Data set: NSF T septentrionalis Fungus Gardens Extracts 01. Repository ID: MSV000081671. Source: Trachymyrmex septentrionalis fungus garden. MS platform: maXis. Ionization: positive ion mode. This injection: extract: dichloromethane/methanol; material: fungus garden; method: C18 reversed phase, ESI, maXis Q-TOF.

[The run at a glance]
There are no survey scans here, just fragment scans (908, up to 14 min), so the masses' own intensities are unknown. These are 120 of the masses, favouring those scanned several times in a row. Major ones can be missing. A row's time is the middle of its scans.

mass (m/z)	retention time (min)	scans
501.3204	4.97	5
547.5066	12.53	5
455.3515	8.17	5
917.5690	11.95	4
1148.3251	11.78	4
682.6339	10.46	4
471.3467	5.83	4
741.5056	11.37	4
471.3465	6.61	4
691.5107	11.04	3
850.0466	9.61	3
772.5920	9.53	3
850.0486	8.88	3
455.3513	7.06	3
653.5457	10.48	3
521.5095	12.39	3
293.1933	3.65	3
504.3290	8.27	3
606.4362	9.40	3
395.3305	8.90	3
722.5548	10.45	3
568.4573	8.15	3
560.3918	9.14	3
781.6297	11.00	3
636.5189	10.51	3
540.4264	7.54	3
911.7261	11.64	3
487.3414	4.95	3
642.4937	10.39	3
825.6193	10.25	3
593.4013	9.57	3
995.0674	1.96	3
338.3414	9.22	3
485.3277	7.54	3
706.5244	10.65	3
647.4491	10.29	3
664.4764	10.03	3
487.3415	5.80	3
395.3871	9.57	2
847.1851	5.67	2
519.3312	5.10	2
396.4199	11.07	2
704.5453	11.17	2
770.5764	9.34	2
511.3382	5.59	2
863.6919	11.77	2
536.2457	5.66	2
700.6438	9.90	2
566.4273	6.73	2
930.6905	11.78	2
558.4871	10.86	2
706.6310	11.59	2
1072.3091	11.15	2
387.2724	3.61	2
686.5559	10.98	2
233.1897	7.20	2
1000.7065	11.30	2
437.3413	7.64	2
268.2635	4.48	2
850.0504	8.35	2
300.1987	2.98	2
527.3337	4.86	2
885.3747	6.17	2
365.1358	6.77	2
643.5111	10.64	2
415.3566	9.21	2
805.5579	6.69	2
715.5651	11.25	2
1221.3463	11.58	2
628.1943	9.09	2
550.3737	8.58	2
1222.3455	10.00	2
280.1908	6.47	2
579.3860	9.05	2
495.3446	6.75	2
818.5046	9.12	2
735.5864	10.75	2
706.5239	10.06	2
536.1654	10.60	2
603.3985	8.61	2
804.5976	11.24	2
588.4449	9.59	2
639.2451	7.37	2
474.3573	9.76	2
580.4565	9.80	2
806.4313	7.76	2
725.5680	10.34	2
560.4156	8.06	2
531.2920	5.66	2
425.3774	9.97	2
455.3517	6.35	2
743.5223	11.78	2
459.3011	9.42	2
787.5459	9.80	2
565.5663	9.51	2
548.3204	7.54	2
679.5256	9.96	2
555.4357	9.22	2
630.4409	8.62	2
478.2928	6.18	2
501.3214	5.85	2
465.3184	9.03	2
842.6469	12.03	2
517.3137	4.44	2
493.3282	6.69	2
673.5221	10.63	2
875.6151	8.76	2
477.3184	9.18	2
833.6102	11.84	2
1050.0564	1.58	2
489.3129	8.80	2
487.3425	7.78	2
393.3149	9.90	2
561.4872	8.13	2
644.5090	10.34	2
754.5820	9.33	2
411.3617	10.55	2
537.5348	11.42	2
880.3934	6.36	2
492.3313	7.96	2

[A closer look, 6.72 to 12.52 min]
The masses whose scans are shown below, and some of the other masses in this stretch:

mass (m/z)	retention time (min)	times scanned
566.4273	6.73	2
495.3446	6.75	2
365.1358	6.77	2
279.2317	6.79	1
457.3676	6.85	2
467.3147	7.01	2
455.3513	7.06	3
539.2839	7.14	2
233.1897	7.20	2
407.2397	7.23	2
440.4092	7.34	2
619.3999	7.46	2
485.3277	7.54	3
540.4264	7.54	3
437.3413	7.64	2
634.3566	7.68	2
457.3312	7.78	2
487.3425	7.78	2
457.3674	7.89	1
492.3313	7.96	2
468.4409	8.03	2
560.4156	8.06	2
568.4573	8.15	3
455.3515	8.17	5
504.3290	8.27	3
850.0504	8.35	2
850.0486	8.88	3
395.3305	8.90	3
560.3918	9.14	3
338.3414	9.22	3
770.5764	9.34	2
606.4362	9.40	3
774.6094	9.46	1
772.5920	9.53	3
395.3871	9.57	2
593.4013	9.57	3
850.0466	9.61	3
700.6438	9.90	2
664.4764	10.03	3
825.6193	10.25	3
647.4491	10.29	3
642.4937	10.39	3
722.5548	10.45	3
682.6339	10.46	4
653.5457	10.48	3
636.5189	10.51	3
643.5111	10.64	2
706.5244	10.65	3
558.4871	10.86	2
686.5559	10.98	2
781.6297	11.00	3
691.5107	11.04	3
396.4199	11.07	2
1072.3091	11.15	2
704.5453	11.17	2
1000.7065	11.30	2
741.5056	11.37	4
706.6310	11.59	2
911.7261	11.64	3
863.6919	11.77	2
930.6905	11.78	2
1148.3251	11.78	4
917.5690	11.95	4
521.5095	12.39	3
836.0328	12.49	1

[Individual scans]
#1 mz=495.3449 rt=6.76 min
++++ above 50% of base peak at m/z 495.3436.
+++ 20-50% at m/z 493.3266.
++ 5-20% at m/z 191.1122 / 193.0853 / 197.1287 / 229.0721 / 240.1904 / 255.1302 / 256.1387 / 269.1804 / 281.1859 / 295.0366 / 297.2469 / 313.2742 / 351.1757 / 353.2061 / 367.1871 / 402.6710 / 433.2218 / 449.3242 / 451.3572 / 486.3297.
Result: Ion formula probably C30H48NaO4+.

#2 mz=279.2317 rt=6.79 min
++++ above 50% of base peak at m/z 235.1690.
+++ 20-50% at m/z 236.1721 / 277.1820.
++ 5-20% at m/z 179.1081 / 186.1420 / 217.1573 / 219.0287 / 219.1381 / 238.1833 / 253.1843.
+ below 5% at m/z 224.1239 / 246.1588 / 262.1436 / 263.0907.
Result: The ion is C18H31O2+. Estimated probability 0.91.
Assigned peaks: 235.1690 C15H23O2+ loss of C3H8

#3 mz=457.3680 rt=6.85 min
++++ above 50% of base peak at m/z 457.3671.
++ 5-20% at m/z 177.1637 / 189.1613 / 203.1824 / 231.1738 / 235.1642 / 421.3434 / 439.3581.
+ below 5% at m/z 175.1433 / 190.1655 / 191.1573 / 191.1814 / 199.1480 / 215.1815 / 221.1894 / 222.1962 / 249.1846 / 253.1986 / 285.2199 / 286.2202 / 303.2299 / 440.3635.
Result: The ion is C30H49O3+.

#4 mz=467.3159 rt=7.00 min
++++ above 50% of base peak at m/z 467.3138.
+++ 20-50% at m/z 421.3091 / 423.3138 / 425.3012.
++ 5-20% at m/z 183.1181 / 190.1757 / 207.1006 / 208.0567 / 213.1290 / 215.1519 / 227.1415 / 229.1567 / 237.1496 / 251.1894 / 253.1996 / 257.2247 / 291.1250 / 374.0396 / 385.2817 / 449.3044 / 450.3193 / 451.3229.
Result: Ion formula probably C30H43O4+.

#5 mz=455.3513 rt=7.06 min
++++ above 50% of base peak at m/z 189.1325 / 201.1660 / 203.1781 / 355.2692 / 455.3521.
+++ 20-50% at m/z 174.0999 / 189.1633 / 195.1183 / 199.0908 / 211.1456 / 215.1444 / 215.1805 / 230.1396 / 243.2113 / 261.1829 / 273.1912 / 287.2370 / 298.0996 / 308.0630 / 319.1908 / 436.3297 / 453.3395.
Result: The ion is C30H47O3+. Some main peaks are unassigned, so the spectrum may be mixed.

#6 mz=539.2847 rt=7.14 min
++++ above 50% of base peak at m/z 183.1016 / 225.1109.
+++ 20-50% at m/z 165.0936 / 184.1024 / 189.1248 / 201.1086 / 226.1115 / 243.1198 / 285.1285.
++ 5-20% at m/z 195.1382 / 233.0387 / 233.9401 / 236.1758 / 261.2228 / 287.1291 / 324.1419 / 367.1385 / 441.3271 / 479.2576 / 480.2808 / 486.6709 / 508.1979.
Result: Ion formula probably C28H43O10+.

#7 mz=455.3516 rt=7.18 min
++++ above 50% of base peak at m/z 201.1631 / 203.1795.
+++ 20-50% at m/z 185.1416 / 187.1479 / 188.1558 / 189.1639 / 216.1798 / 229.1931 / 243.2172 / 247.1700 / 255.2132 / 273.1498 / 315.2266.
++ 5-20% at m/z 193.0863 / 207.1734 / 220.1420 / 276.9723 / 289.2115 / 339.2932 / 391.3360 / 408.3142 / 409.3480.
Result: The ion is C30H47O3+.

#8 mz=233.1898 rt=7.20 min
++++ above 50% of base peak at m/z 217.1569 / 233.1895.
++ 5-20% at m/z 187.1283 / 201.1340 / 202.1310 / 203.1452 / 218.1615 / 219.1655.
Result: Ion formula probably C16H25O+. This scan alone may not settle the call.

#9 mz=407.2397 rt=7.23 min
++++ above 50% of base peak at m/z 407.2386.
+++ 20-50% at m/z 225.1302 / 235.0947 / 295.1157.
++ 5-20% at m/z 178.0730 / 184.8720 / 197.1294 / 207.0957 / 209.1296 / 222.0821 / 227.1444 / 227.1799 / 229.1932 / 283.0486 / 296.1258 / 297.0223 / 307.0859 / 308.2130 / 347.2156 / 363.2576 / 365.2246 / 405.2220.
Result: Ion formula probably C21H36NaO6+. This scan alone may not settle the call.

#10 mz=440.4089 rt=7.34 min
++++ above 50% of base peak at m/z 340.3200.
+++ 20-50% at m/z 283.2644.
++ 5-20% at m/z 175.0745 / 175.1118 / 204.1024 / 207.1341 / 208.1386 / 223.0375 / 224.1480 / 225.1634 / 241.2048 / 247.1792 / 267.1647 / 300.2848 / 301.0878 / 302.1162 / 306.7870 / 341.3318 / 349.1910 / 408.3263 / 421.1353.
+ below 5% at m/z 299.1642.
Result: Ion formula probably C27H54NO3+. Estimated probability 0.81.
Assigned peaks: 175.1118 C12H15O+; 340.3200 C21H42NO2+

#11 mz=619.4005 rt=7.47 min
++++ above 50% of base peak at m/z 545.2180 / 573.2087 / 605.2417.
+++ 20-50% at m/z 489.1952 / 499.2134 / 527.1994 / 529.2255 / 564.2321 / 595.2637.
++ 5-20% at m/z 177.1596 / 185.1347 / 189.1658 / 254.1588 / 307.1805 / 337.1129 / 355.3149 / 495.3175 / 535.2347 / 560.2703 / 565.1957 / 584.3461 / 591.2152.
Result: Ion formula probably C39H55O6+. This scan alone may not settle the call. Some main peaks are unassigned, so the spectrum may be mixed.

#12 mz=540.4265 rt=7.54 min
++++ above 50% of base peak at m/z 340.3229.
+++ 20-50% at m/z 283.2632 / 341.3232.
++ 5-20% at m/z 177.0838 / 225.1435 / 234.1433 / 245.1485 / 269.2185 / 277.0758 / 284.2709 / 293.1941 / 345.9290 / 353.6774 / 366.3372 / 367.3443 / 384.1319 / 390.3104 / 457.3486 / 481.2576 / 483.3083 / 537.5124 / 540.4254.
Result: Ion formula probably C31H58NO6+. This scan alone may not settle the call.

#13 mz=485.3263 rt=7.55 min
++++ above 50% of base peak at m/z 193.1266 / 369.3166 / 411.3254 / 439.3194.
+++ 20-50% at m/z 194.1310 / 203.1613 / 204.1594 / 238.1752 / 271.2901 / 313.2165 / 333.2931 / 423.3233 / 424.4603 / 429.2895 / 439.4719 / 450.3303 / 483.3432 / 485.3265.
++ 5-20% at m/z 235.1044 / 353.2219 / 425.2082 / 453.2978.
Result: C30H45O5+; most likely C30H44O5 as [M+H]+. No structure assigned. Some main peaks are unassigned, so the spectrum may be mixed.

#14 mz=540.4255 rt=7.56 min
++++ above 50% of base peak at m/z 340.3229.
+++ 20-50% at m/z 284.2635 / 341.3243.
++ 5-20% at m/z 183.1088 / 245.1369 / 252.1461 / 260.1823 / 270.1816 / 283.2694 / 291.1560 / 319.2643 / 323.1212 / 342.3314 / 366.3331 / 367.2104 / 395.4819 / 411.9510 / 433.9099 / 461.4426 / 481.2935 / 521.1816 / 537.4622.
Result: Ion formula probably C31H58NO6+.

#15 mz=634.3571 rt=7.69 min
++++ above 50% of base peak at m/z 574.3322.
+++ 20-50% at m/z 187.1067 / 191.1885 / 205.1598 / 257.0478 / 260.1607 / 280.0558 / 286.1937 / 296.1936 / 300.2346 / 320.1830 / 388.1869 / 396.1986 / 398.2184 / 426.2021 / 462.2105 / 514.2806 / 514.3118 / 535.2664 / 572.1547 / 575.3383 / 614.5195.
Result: Ion formula probably C30H48N7O8+. The call may need more than this one scan. Estimated probability 0.55.
Assigned peaks: 187.1067 C8H15N2O3+; 280.0558 C11H10N3O6+; 286.1937 C19H26O2+•; 296.1936 C10H26N5O5+; 320.1830 C14H22N7O2+; 388.1869 C20H26N3O5+; 396.1986 C16H26N7O5+; 426.2021 C23H28N3O5+; 535.2664 C28H35N6O5+; 574.3322 C28H44N7O6+ loss of C2H4O2

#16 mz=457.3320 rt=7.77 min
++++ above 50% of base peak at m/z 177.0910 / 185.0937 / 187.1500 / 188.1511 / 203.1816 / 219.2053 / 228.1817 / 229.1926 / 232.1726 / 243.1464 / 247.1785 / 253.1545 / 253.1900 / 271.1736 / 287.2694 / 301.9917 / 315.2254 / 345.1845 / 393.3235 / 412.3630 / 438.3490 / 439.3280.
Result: Ion formula probably C29H45O4+. This scan alone may not settle the call. Some main peaks are unassigned, so the spectrum may be mixed.

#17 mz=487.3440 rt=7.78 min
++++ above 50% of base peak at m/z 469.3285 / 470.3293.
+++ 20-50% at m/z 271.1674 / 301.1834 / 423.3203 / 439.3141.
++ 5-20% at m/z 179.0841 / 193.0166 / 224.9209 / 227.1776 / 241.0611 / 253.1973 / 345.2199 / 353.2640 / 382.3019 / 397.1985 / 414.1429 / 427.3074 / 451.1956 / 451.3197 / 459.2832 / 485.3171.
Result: The ion is C30H47O5+. This scan alone may not settle the call. Some main peaks are unassigned, so the spectrum may be mixed.

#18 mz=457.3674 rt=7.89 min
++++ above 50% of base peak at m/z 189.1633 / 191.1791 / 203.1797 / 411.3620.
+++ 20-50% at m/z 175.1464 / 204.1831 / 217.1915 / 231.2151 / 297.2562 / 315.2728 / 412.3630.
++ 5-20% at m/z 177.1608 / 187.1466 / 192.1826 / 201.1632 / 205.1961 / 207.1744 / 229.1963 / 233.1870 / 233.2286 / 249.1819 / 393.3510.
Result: C30H49O3+; most likely C30H48O3 as [M+H]+. No structure assigned. Estimated probability 0.95.
Assigned peaks: 189.1633 C14H21+; 191.1791 C14H23+; 201.1632 C15H21+; 203.1797 C15H23+; 207.1744 C14H23O+; 297.2562 C22H33+; 393.3510 C29H45+ loss of CH2O2 + H2O; 411.3620 C29H47O+ loss of CH2O2

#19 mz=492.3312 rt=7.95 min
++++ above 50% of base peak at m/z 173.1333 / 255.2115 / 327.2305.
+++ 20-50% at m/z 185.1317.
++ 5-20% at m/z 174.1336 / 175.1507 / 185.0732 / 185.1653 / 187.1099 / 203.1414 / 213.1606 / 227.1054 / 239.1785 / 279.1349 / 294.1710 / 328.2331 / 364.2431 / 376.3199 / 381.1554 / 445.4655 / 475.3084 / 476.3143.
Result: Ion formula probably C28H46NO6+. Estimated probability 0.78.
Chance of each structure for C28H42O6 [M+NH4]+: C=C1CC23CC1CCC2C1(C)CCC(OC(=O)CC)C(C)(COC(C)=O)C1CC3OC(=O)CC: 0.20; not listed: 0.80
Assigned peaks: 173.1333 C13H17+; 185.1317 C14H17+; 227.1054 C15H15O2+; 239.1785 C18H23+; 255.2115 C19H27+; 294.1710 C16H24NO4+; 327.2305 C22H31O2+; 376.3199 C24H42NO2+

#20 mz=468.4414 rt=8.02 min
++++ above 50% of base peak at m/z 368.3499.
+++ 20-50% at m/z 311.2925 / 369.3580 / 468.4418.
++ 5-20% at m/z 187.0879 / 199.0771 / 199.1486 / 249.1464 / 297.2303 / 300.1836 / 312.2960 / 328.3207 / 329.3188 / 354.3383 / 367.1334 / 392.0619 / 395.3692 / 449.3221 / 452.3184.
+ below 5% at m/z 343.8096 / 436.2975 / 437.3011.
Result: Ion formula probably C29H58NO3+.

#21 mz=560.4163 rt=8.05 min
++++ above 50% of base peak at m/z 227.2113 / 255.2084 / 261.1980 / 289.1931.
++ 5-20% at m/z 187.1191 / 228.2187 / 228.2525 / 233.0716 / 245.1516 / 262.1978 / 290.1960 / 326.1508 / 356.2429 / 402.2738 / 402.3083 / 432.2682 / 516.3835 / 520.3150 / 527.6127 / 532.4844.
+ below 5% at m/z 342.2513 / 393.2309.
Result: Ion formula probably C31H54N5O4+.

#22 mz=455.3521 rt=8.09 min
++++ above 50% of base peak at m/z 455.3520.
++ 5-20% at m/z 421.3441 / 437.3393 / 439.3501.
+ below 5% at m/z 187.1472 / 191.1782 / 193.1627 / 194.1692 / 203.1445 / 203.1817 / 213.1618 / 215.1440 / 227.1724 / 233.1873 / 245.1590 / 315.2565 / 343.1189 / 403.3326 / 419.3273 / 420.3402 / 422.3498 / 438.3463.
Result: The ion is C30H47O3+.

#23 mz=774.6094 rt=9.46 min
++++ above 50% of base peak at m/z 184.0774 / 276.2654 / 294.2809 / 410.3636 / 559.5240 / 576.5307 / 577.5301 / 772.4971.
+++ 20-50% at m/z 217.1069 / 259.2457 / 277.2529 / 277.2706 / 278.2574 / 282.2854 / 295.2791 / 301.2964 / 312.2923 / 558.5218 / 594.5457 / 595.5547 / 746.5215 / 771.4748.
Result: Ion formula probably C43H84NO10+.

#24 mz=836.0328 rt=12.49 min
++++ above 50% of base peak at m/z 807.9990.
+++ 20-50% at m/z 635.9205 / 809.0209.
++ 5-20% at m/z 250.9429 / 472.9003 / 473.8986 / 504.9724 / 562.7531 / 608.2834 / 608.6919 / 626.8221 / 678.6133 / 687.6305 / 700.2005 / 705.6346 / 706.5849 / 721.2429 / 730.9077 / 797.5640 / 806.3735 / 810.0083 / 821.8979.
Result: Precursor loses HCN to 809.0209, C2H4 to 807.9990.

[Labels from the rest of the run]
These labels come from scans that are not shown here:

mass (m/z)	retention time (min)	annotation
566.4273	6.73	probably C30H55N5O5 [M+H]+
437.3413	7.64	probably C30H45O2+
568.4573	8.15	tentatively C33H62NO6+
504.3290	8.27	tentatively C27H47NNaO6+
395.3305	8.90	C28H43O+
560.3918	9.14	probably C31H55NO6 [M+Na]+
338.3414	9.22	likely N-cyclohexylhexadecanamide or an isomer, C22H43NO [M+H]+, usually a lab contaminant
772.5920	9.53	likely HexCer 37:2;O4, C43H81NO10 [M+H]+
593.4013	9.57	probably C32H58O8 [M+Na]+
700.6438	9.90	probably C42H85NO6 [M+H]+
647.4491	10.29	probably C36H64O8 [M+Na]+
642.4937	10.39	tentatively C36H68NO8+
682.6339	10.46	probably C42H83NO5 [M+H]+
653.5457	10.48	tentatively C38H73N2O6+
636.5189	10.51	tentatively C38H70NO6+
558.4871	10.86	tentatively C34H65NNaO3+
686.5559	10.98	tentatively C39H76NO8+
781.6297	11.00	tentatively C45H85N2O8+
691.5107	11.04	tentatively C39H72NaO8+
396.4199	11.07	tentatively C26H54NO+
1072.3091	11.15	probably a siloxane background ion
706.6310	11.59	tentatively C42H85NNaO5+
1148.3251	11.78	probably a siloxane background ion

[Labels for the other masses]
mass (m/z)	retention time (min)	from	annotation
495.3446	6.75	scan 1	tentatively C30H48NaO4+
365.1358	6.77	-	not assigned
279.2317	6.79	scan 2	C18H31O2+
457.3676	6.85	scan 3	probably C30H49O3+
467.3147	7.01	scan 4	tentatively C30H43O4+
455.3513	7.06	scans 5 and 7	probably C30H47O3+ (the spectrum may be mixed)
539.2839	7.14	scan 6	tentatively C28H43O10+
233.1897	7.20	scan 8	tentatively C16H25O+
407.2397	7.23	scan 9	tentatively C21H36NaO6+
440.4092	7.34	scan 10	tentatively C27H54NO3+
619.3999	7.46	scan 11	tentatively C39H55O6+ (the spectrum may be mixed)
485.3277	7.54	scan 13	probably C30H44O5 [M+H]+ (the spectrum may be mixed)
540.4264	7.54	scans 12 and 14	tentatively C31H58NO6+
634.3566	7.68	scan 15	tentatively C30H48N7O8+
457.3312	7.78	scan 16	tentatively C29H45O4+ (the spectrum may be mixed)
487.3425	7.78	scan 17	probably C30H47O5+ (the spectrum may be mixed)
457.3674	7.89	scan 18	probably C30H48O3 [M+H]+
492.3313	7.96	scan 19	tentatively C28H46NO6+
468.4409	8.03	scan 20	tentatively C29H58NO3+
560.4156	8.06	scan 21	tentatively C31H54N5O4+
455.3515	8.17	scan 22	probably C30H47O3+
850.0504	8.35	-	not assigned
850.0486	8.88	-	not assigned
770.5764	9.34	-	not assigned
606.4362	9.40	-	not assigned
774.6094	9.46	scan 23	tentatively C43H84NO10+
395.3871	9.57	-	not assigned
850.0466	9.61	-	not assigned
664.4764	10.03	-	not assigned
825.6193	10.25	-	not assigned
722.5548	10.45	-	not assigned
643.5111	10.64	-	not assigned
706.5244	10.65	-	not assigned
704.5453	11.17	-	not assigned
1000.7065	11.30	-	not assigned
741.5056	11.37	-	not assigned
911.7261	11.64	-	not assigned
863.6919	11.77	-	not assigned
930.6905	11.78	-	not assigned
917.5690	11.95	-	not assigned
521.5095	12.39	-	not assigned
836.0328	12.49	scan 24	not assigned